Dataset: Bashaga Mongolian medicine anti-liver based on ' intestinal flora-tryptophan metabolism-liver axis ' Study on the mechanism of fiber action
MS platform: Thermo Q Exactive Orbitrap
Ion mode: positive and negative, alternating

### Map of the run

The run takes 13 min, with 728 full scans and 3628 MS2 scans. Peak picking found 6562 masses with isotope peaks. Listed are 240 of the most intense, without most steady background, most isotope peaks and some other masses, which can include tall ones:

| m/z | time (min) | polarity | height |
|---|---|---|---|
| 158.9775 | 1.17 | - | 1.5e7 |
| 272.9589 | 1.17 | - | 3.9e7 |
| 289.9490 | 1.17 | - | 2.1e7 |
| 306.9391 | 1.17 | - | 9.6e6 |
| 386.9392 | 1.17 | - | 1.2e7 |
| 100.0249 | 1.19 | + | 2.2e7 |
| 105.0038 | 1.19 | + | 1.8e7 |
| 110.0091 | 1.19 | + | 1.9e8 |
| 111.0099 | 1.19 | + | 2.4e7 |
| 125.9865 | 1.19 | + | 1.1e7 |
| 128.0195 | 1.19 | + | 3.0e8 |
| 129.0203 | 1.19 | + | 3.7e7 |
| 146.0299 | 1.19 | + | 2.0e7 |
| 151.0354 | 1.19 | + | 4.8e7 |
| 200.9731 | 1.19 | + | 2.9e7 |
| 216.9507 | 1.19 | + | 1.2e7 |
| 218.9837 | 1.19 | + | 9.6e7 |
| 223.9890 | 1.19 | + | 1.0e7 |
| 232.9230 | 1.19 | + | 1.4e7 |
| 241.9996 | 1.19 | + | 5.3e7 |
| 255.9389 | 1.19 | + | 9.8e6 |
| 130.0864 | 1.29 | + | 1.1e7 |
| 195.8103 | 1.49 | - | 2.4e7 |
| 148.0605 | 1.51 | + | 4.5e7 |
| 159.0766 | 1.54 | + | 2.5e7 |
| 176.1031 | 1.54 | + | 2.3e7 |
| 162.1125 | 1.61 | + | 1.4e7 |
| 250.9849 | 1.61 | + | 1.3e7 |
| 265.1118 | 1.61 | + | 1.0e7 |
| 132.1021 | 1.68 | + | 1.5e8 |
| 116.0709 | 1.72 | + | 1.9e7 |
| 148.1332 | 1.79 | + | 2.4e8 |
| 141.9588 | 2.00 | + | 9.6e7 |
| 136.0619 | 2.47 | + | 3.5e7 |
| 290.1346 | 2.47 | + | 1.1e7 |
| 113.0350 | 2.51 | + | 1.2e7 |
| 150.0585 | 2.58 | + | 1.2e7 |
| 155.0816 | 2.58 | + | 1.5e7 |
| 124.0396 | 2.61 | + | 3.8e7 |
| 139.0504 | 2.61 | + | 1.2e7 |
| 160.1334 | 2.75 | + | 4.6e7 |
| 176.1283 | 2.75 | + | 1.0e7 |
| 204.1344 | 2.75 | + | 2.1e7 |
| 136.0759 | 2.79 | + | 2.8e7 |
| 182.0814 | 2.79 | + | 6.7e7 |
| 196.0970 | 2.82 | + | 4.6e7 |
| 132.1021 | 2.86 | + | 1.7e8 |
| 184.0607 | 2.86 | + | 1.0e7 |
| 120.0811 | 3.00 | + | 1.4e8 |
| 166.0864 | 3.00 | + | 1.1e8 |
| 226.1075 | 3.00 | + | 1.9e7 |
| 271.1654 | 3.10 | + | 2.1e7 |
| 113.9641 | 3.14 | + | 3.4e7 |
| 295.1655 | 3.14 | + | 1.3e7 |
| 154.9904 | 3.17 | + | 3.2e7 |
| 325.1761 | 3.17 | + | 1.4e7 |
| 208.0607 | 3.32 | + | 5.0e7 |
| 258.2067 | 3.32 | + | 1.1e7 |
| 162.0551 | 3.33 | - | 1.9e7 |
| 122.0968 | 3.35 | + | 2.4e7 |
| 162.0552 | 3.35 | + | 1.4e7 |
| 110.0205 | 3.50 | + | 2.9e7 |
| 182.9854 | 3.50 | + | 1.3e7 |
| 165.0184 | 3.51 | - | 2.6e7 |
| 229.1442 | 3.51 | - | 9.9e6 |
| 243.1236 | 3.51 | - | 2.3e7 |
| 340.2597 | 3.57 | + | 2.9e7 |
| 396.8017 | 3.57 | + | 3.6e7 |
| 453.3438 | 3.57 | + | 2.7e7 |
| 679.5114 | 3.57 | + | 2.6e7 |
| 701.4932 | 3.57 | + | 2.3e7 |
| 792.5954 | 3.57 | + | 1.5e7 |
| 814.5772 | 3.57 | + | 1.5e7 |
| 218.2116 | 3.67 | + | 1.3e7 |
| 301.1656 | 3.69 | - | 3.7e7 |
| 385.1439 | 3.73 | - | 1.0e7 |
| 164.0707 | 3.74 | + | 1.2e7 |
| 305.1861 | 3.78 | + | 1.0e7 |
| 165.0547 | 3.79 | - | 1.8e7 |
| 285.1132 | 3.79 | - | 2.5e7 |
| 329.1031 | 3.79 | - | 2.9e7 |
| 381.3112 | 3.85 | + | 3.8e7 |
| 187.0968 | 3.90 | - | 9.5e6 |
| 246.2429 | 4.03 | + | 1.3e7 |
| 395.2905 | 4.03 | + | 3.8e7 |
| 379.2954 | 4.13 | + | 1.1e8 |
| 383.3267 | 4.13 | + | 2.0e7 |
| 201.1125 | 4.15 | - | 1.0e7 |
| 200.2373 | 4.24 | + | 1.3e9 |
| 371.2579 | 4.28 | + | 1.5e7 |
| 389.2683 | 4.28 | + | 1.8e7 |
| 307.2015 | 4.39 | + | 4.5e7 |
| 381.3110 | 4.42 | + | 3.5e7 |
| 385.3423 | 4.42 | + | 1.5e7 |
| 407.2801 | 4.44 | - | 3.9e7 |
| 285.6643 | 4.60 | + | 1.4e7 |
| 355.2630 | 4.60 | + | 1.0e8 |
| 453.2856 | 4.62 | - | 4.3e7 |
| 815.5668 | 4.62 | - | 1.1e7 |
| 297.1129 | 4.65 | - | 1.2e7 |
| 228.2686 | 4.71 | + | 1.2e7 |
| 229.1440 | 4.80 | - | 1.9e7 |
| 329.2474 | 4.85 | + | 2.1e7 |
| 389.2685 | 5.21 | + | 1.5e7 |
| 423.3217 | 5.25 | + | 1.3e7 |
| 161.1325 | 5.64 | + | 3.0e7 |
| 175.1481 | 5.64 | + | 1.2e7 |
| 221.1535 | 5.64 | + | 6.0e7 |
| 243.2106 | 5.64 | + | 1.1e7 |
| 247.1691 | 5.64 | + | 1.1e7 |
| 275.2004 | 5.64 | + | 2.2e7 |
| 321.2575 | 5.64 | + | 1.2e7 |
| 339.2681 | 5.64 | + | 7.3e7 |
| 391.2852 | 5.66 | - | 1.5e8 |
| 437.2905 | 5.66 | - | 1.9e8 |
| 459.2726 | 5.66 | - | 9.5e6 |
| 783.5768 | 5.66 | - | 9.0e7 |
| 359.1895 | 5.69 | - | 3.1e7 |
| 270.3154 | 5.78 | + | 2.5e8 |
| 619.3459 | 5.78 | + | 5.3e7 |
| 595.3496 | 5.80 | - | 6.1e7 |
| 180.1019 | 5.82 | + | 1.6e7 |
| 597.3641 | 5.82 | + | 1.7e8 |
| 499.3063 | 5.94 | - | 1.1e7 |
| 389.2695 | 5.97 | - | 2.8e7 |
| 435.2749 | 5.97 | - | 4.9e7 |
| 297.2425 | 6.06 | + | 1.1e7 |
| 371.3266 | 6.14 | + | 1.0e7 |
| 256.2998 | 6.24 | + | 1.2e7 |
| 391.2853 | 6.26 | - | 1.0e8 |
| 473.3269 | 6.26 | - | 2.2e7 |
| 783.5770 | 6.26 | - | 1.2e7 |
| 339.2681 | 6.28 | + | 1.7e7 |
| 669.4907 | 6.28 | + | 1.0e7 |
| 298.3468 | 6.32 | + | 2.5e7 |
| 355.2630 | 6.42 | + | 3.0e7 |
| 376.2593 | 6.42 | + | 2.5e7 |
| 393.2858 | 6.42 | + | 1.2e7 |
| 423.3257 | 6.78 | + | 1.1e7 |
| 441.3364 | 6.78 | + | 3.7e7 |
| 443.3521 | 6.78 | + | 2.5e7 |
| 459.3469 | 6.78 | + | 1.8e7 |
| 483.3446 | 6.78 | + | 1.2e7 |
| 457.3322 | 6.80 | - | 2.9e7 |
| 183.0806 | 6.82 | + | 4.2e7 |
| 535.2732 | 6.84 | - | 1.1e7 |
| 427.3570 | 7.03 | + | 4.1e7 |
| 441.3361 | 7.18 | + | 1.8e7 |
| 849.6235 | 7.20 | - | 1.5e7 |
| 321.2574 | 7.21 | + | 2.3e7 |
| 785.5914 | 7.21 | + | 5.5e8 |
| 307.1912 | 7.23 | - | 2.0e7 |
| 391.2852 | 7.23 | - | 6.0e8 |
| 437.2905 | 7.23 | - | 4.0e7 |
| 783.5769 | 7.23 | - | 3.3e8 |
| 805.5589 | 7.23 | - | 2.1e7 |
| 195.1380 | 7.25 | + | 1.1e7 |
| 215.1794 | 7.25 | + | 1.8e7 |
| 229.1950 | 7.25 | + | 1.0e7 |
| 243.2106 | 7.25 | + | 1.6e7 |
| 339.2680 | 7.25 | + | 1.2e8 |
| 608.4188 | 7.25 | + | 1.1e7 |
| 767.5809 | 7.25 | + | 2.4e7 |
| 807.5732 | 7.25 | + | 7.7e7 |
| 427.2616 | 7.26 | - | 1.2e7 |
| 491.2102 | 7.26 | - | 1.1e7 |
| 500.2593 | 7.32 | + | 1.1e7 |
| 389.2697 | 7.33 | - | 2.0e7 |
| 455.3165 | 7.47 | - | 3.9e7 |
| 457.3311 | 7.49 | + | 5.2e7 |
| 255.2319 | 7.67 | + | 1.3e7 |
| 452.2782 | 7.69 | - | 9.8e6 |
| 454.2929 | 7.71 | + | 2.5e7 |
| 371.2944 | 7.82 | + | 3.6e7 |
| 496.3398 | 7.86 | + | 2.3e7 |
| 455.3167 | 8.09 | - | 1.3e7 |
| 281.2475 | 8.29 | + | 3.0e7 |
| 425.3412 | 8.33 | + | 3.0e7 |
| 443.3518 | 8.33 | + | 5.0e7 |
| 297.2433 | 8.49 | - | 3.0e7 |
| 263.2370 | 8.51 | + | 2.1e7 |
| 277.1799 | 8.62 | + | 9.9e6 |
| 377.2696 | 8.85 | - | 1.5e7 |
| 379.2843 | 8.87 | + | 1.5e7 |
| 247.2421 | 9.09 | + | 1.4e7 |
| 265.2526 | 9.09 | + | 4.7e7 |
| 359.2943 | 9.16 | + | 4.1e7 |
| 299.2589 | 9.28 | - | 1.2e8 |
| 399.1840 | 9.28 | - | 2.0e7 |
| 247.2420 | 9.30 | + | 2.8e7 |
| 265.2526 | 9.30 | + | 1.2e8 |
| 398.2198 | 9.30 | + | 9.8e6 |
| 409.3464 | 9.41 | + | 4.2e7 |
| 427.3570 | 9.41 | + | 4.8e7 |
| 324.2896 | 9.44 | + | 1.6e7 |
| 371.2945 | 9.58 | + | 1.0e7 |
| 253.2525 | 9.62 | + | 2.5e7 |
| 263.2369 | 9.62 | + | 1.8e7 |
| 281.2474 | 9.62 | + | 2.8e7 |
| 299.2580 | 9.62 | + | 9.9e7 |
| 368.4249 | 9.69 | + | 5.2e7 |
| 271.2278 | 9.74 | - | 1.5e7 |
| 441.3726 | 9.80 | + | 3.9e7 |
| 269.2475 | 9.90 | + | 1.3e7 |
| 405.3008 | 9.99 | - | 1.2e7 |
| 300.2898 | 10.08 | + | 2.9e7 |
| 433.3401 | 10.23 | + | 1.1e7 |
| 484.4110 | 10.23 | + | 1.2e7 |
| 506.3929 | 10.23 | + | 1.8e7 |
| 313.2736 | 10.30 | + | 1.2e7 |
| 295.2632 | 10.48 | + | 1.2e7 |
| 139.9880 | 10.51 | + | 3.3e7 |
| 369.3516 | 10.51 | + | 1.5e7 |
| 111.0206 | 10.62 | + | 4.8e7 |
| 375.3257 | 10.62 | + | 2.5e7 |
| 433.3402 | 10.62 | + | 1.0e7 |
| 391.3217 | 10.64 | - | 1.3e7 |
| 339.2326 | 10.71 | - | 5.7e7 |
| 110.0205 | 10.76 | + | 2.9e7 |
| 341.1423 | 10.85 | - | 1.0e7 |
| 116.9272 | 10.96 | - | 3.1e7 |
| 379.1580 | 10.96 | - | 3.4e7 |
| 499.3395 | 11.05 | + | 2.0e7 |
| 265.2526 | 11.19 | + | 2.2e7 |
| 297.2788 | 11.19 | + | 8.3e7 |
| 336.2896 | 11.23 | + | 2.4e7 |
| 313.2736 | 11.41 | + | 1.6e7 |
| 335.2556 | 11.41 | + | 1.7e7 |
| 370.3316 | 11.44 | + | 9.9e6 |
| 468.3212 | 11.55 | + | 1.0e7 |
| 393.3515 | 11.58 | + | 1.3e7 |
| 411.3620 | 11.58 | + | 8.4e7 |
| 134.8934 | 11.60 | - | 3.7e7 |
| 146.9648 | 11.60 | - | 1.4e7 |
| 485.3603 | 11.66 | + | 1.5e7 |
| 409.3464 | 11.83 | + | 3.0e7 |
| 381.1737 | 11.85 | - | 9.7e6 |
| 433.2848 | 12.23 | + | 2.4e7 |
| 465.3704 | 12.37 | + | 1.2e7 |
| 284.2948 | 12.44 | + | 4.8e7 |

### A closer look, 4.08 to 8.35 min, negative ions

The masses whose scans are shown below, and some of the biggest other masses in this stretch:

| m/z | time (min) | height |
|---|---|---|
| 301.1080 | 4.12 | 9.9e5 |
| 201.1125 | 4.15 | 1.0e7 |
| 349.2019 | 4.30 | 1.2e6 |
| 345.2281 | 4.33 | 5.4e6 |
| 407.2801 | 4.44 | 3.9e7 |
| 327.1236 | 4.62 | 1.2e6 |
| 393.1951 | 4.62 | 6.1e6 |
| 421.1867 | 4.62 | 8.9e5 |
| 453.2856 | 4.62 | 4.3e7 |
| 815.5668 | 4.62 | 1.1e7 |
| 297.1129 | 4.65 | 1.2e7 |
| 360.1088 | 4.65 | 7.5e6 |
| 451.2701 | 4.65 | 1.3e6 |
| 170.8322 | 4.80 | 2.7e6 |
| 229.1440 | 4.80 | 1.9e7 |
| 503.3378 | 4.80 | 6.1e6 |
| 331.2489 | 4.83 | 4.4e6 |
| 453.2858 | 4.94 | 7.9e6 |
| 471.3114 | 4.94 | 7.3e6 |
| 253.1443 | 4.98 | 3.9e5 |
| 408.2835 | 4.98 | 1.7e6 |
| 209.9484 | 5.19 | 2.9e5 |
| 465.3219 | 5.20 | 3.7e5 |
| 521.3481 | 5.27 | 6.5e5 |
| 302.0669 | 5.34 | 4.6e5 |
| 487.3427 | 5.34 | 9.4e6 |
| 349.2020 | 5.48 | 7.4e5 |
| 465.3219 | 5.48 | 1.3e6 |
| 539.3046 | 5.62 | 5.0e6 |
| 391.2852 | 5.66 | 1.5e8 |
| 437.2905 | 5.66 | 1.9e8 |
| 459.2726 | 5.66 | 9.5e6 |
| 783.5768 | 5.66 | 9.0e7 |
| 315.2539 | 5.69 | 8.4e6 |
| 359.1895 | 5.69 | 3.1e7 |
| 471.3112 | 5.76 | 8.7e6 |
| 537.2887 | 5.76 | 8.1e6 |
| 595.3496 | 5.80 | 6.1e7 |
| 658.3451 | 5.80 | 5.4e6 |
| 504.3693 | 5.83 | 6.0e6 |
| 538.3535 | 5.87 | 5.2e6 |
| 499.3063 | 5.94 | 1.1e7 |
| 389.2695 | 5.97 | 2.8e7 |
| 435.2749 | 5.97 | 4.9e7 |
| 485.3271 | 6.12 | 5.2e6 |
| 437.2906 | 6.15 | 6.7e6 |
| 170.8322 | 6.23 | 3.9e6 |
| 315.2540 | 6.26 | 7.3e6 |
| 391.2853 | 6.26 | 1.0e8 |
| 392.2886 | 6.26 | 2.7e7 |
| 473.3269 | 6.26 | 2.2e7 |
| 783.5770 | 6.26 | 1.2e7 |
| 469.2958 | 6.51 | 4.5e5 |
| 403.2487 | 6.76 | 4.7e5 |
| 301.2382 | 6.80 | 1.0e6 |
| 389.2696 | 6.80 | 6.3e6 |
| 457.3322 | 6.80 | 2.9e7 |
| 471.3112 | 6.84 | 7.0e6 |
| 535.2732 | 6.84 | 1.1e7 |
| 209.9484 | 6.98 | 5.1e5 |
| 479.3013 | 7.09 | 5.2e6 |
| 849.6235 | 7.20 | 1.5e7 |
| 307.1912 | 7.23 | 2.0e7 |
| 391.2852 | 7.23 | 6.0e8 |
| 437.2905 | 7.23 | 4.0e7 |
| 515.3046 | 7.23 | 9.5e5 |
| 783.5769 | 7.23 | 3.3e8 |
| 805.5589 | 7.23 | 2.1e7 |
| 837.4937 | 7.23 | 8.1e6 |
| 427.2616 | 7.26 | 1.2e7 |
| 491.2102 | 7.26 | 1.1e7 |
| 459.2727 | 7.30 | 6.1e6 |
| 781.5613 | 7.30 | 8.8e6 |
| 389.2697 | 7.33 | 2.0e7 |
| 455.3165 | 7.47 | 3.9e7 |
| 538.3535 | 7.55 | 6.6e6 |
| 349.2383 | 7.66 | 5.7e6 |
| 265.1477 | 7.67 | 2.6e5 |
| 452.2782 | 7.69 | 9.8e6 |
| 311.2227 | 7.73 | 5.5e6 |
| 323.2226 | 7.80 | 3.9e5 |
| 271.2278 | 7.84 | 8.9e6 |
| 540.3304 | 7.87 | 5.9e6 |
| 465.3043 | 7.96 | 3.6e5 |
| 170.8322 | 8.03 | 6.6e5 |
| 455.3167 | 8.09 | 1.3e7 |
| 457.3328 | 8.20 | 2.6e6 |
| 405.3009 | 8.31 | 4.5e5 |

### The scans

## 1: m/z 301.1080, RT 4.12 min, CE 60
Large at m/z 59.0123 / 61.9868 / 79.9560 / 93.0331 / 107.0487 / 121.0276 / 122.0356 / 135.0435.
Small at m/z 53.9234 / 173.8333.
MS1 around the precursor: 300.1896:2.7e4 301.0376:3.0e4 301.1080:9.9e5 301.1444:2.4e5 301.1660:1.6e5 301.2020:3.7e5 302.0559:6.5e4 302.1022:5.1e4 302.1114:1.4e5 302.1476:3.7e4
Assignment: Best ion formula, uncertain: C17H17O5-. Some main peaks are unassigned, so the spectrum may be mixed.

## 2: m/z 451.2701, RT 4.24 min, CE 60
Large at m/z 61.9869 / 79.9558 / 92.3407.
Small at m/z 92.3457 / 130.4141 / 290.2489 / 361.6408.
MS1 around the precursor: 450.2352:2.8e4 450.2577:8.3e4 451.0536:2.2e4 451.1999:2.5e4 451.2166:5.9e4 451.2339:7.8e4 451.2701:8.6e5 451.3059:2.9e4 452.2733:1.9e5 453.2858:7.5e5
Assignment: Best ion formula, uncertain: C25H39O7-. Some main peaks are unassigned, so the spectrum may be mixed.

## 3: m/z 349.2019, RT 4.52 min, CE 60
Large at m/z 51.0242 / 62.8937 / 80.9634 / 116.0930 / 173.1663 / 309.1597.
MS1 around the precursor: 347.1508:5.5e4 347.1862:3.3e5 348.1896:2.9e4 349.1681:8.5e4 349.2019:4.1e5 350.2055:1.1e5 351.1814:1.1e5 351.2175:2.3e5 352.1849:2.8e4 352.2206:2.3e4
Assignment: Best ion formula, uncertain: C20H29O5-. Some main peaks are unassigned, so the spectrum may be mixed.

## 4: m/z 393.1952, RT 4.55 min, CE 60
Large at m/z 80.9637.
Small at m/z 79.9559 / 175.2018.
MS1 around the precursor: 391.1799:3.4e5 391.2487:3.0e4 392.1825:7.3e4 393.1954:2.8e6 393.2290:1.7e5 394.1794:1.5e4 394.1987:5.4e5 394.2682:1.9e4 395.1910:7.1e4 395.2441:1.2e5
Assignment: Best ion formula, uncertain: C18H33O7S-. Another ion of the same compound would help confirm this.

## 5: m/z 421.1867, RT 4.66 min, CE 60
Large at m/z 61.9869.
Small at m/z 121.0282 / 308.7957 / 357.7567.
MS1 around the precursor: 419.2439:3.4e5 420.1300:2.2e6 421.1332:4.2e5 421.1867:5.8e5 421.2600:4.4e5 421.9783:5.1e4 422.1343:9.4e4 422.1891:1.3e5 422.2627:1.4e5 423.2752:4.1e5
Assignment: Best ion formula, uncertain: C22H29O8-. Some main peaks are unassigned, so the spectrum may be mixed. The spectrum may be mixed.

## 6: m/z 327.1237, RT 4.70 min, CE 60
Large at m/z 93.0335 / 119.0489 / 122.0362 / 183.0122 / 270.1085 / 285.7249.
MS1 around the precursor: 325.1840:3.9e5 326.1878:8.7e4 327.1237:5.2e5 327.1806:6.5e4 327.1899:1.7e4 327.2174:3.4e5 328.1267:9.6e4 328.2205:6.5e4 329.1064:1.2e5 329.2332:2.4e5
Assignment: Best ion formula, uncertain: C19H19O5-.

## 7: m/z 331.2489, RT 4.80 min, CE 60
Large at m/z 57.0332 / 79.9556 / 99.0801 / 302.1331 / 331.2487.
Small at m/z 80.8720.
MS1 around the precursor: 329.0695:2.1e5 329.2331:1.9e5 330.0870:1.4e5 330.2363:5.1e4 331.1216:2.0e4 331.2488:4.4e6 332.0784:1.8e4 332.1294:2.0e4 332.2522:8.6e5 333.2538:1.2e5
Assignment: Best ion formula, uncertain: C18H35O5-. This scan alone may not settle the call.

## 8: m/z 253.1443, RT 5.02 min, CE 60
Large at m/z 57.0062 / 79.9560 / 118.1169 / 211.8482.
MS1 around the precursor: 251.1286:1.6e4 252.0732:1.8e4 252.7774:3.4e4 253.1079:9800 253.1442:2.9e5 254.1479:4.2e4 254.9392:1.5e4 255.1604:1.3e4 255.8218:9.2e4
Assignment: Best ion formula, uncertain: C14H21O4-. Some main peaks are unassigned, so the spectrum may be mixed.

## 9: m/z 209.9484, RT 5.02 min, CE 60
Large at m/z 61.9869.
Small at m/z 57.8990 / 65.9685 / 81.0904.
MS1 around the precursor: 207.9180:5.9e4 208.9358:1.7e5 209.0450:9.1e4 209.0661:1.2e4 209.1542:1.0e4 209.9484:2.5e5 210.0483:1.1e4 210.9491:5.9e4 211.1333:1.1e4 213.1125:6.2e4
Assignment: Likely inorganic or metal-containing ion. (p = 0.65)

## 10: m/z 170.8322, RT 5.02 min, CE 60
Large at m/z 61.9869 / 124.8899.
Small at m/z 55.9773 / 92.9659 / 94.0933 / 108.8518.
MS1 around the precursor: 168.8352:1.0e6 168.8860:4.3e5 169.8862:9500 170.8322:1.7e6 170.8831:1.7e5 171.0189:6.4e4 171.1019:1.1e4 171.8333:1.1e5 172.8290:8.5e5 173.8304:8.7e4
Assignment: Likely inorganic or metal-containing ion. (p = 0.65)

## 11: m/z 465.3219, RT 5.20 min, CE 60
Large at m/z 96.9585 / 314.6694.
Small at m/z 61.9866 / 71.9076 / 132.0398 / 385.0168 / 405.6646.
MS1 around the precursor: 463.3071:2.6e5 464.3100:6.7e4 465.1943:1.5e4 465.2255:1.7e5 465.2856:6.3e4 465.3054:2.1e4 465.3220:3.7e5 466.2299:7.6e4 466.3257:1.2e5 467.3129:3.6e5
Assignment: Best ion formula, uncertain: C27H45O6-. This scan alone may not settle the call. Some main peaks are unassigned, so the spectrum may be mixed.

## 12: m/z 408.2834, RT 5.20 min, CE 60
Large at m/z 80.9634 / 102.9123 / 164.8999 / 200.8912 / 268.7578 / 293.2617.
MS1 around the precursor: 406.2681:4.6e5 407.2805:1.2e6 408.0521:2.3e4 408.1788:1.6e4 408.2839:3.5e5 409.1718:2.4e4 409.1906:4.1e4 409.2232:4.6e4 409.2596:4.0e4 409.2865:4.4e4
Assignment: Best ion formula, uncertain: C24H39O5-. What was isolated is the M+1 isotope of that ion.

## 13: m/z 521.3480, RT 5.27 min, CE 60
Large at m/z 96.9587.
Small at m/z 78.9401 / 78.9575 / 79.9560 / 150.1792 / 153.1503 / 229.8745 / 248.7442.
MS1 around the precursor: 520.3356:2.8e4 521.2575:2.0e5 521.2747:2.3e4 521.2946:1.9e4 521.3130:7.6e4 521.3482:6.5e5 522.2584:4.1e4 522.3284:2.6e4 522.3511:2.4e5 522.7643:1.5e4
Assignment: Best ion formula, uncertain: C30H49O7-. Another ion of the same compound would help confirm this. Some main peaks are unassigned, so the spectrum may be mixed.

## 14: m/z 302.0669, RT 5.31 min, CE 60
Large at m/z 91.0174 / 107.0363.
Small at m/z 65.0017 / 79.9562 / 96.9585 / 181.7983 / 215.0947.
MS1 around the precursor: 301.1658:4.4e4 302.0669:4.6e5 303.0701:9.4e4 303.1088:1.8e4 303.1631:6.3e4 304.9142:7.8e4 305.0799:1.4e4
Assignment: Best ion formula, uncertain: C15H12NO6-.

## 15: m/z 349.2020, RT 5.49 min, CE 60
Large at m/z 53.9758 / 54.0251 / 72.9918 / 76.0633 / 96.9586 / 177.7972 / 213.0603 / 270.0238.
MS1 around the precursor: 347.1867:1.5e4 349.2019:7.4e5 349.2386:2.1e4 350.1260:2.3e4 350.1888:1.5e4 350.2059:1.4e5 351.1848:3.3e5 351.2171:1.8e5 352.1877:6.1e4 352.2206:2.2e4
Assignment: Best ion formula, uncertain: C20H29O5-. Some main peaks are unassigned, so the spectrum may be mixed.

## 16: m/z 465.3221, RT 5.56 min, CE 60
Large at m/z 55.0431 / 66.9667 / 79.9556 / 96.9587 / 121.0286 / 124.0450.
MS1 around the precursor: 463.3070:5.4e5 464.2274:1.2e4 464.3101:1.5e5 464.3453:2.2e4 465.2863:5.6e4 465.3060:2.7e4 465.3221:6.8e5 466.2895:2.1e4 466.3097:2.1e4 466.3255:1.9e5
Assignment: Best ion formula, uncertain: C27H45O6-. Some main peaks are unassigned, so the spectrum may be mixed.

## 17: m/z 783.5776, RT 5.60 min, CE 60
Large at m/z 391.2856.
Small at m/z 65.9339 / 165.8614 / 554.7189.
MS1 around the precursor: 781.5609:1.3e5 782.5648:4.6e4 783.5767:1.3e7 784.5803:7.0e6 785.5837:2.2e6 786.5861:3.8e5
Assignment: Best ion formula, uncertain: C48H79O8-.

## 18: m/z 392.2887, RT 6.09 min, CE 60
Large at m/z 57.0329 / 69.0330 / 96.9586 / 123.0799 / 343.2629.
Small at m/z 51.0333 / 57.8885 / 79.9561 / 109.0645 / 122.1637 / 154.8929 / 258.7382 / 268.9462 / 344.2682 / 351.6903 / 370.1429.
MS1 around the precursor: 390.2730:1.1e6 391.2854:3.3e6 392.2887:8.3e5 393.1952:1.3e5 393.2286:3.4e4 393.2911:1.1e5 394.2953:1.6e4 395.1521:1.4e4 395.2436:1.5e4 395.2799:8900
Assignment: Best ion formula, uncertain: C24H39O4-. What was isolated is the M+1 isotope of that ion.

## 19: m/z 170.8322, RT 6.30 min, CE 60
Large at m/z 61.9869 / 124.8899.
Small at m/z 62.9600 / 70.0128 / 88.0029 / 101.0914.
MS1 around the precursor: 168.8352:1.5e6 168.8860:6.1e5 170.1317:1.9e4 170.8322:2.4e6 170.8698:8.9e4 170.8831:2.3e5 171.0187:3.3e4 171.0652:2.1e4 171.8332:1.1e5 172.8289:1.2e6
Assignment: Likely inorganic or metal-containing ion. (p = 0.65)

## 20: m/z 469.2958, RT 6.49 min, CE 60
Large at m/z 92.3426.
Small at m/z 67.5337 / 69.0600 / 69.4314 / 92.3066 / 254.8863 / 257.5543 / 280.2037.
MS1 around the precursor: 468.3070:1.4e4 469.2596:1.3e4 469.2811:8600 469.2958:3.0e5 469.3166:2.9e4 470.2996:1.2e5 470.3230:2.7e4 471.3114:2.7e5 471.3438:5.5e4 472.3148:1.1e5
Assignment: Best ion formula, uncertain: C29H41O5-. Some main peaks are unassigned, so the spectrum may be mixed.

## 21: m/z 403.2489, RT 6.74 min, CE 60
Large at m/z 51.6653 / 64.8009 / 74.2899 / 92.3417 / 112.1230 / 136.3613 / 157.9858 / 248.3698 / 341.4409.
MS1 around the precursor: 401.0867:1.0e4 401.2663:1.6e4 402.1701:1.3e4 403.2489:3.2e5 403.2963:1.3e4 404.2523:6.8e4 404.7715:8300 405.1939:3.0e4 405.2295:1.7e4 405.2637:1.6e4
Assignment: Best ion formula, uncertain: C24H35O5-. This scan alone may not settle the call. Some main peaks are unassigned, so the spectrum may be mixed.

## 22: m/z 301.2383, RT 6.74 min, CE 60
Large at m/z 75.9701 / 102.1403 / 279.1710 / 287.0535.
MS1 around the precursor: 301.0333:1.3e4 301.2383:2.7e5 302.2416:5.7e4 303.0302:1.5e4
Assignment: Best ion formula, uncertain: C17H33O4-. Some main peaks are unassigned, so the spectrum may be mixed.

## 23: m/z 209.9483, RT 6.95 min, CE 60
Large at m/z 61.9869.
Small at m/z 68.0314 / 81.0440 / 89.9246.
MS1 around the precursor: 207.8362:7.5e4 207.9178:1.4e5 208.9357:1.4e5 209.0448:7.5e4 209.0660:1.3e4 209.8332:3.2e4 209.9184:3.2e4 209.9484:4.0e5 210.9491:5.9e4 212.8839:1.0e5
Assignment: Likely inorganic or metal-containing ion. (p = 0.65)

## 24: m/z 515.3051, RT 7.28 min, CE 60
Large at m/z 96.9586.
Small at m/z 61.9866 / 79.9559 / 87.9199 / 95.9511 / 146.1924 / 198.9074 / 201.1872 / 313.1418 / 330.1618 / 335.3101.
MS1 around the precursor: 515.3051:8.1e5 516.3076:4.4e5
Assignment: Best ion formula, uncertain: C27H47O7S-. This scan alone may not settle the call.

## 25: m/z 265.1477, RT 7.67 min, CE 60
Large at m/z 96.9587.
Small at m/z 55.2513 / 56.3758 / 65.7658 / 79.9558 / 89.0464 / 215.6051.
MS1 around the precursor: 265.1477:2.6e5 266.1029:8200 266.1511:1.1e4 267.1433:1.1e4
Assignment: Best ion formula, uncertain: C12H25O4S-.

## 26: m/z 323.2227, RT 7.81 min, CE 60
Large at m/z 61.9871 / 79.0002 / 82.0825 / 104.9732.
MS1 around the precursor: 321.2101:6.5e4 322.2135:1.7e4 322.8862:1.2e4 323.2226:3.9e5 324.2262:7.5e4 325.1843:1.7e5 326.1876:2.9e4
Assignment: Best ion formula, uncertain: C19H31O4-. Some main peaks are unassigned, so the spectrum may be mixed.

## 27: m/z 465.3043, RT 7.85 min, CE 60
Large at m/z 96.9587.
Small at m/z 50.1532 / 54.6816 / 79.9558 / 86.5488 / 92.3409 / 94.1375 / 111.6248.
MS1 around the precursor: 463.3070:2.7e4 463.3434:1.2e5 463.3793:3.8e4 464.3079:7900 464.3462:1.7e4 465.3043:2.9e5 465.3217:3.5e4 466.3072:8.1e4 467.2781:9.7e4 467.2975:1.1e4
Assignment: Ion formula C27H45O4S-; adduct and structure open. This scan alone may not settle the call.

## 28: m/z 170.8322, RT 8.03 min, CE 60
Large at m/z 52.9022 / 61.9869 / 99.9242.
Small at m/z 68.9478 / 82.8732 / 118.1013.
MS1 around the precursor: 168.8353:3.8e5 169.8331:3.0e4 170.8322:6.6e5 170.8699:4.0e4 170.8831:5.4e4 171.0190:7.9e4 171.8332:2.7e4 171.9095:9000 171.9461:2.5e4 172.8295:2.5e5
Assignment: Likely inorganic or metal-containing ion. (p = 0.65)

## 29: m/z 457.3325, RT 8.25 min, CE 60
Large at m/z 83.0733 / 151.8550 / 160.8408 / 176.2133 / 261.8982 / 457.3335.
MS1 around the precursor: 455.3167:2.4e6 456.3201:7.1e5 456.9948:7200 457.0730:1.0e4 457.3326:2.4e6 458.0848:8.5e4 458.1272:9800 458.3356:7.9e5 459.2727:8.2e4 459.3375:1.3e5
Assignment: Best ion formula, uncertain: C29H45O4-. Some main peaks are unassigned, so the spectrum may be mixed.

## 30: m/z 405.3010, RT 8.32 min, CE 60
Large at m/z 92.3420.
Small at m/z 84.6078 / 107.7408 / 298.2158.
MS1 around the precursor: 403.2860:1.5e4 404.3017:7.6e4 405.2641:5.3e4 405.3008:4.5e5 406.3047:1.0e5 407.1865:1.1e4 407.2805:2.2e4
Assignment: Ion formula C25H41O4-; adduct and structure open. This scan alone may not settle the call. Some main peaks are unassigned, so the spectrum may be mixed.

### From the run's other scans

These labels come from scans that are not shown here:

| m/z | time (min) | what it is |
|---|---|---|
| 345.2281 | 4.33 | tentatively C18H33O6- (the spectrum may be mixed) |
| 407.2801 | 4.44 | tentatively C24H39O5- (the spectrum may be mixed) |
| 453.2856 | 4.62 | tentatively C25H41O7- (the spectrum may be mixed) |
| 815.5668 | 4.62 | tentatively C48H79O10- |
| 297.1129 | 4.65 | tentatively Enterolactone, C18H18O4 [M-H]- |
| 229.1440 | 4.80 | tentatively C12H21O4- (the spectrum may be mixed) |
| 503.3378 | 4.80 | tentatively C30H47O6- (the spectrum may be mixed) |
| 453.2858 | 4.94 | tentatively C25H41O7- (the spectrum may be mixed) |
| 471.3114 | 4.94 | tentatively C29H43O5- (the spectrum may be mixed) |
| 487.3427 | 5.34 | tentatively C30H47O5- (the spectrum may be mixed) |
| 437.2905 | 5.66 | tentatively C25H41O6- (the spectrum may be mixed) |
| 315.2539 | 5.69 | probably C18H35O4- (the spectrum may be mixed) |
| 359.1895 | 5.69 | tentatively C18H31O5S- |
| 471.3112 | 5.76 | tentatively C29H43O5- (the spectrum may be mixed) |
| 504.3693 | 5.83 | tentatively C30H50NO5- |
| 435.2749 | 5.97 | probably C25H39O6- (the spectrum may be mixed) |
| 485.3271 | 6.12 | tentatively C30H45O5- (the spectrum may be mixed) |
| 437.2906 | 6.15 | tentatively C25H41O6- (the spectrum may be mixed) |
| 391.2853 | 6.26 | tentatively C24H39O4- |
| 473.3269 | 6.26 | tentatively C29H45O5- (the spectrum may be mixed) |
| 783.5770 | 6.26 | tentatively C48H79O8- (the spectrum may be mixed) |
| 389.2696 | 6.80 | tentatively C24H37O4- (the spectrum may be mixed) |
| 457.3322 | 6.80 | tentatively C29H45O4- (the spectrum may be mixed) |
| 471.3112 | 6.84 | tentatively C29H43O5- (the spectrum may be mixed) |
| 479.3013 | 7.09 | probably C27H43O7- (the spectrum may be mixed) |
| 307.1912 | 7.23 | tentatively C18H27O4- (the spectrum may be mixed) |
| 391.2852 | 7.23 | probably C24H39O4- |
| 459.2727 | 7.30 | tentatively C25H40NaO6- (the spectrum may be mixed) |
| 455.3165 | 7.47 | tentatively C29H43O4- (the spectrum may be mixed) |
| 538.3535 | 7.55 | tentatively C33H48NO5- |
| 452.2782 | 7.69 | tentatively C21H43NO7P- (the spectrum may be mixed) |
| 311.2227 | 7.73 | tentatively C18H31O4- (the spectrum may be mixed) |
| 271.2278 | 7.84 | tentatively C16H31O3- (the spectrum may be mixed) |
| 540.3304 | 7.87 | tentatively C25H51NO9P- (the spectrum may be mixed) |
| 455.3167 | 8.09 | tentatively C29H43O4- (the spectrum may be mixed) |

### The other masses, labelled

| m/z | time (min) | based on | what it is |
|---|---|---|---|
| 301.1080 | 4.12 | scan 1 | tentatively C17H17O5- (the spectrum may be mixed) |
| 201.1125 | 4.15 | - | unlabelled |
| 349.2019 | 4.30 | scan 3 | tentatively C20H29O5- (the spectrum may be mixed) |
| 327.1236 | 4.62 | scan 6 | tentatively C19H19O5- |
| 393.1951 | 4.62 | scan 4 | tentatively C18H33O7S- |
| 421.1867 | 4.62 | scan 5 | tentatively C22H29O8- (the spectrum may be mixed) |
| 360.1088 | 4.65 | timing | probably [M+NO3]- of the molecule that gives 297.1129 (tentatively Enterolactone) |
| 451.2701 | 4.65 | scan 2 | tentatively C25H39O7- (the spectrum may be mixed) |
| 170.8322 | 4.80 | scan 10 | probably an inorganic or metal-containing ion |
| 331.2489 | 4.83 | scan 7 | tentatively C18H35O5- |
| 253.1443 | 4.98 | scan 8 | tentatively C14H21O4- (the spectrum may be mixed) |
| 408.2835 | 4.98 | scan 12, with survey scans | probably an isotope peak of 407.2801 |
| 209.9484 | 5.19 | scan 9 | probably an inorganic or metal-containing ion |
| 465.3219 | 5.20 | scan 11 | tentatively C27H45O6- (the spectrum may be mixed) |
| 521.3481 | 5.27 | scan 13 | tentatively C30H49O7- (the spectrum may be mixed) |
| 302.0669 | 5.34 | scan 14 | tentatively C15H12NO6- |
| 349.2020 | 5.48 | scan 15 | tentatively C20H29O5- (the spectrum may be mixed) |
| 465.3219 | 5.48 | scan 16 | tentatively C27H45O6- (the spectrum may be mixed) |
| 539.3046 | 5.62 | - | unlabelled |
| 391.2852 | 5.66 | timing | probably [M-H]- of the molecule that gives 437.2905 (tentatively C24H40O4) |
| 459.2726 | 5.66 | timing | probably [M-H+HCOONa]- of the molecule that gives 437.2905 (tentatively C24H40O4) |
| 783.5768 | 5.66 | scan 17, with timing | probably [2M-H]- of the molecule that gives 437.2905 (tentatively C24H40O4) |
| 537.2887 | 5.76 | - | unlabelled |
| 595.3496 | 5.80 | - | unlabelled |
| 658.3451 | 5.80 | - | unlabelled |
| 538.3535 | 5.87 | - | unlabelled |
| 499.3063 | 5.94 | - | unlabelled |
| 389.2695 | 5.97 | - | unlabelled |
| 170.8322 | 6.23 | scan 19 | probably an inorganic or metal-containing ion |
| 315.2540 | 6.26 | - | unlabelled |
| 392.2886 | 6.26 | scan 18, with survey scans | probably an isotope peak of 391.2853 |
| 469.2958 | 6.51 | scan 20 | tentatively C29H41O5- (the spectrum may be mixed) |
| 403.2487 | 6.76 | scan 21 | tentatively C24H35O5- (the spectrum may be mixed) |
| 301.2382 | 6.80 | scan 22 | tentatively C17H33O4- (the spectrum may be mixed) |
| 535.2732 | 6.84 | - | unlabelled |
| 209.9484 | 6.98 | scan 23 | probably an inorganic or metal-containing ion |
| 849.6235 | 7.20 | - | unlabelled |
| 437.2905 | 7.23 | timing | probably [M+HCOO]- of the molecule that gives 391.2852 (C24H40O4) |
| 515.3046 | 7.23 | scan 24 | tentatively C27H47O7S- |
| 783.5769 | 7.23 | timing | probably [2M-H]- of the molecule that gives 391.2852 (C24H40O4) |
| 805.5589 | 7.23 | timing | probably [2M+Na-2H]- of the molecule that gives 391.2852 (C24H40O4) |
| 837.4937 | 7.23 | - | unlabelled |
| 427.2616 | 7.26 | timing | probably [M+Cl]- of the molecule that gives 391.2852 (C24H40O4) |
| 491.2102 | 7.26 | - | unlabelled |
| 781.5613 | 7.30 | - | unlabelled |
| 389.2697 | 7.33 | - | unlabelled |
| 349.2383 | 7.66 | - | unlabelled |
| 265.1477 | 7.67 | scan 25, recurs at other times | tentatively C12H25O4S- (perhaps background, or a peak's tail) |
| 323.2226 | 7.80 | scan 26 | tentatively C19H31O4- (the spectrum may be mixed) |
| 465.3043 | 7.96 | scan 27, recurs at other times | probably C27H45O4S- (perhaps background, or a peak's tail) |
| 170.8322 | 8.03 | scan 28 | probably an inorganic or metal-containing ion |
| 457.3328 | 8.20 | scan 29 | tentatively C29H45O4- (the spectrum may be mixed) |
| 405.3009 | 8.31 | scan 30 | probably C25H41O4- (the spectrum may be mixed) |

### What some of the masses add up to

- At 4.65 min, 2 masses probably come from one molecule, tentatively Enterolactone (C18H18O4): 297.1129 [M-H]- and 360.1088 [M+NO3]-.
- At 5.66 min, 4 masses probably come from one molecule, C24H40O4: 437.2905 [M+HCOO]-, 391.2852 [M-H]-, 459.2726 [M-H+HCOONa]- and 783.5768 [2M-H]-.
- At 7.23 min, 5 masses probably come from one molecule, C24H40O4: 391.2852 [M-H]-, 437.2905 [M+HCOO]-, 427.2616 [M+Cl]-, 783.5769 [2M-H]- and 805.5589 [2M+Na-2H]-.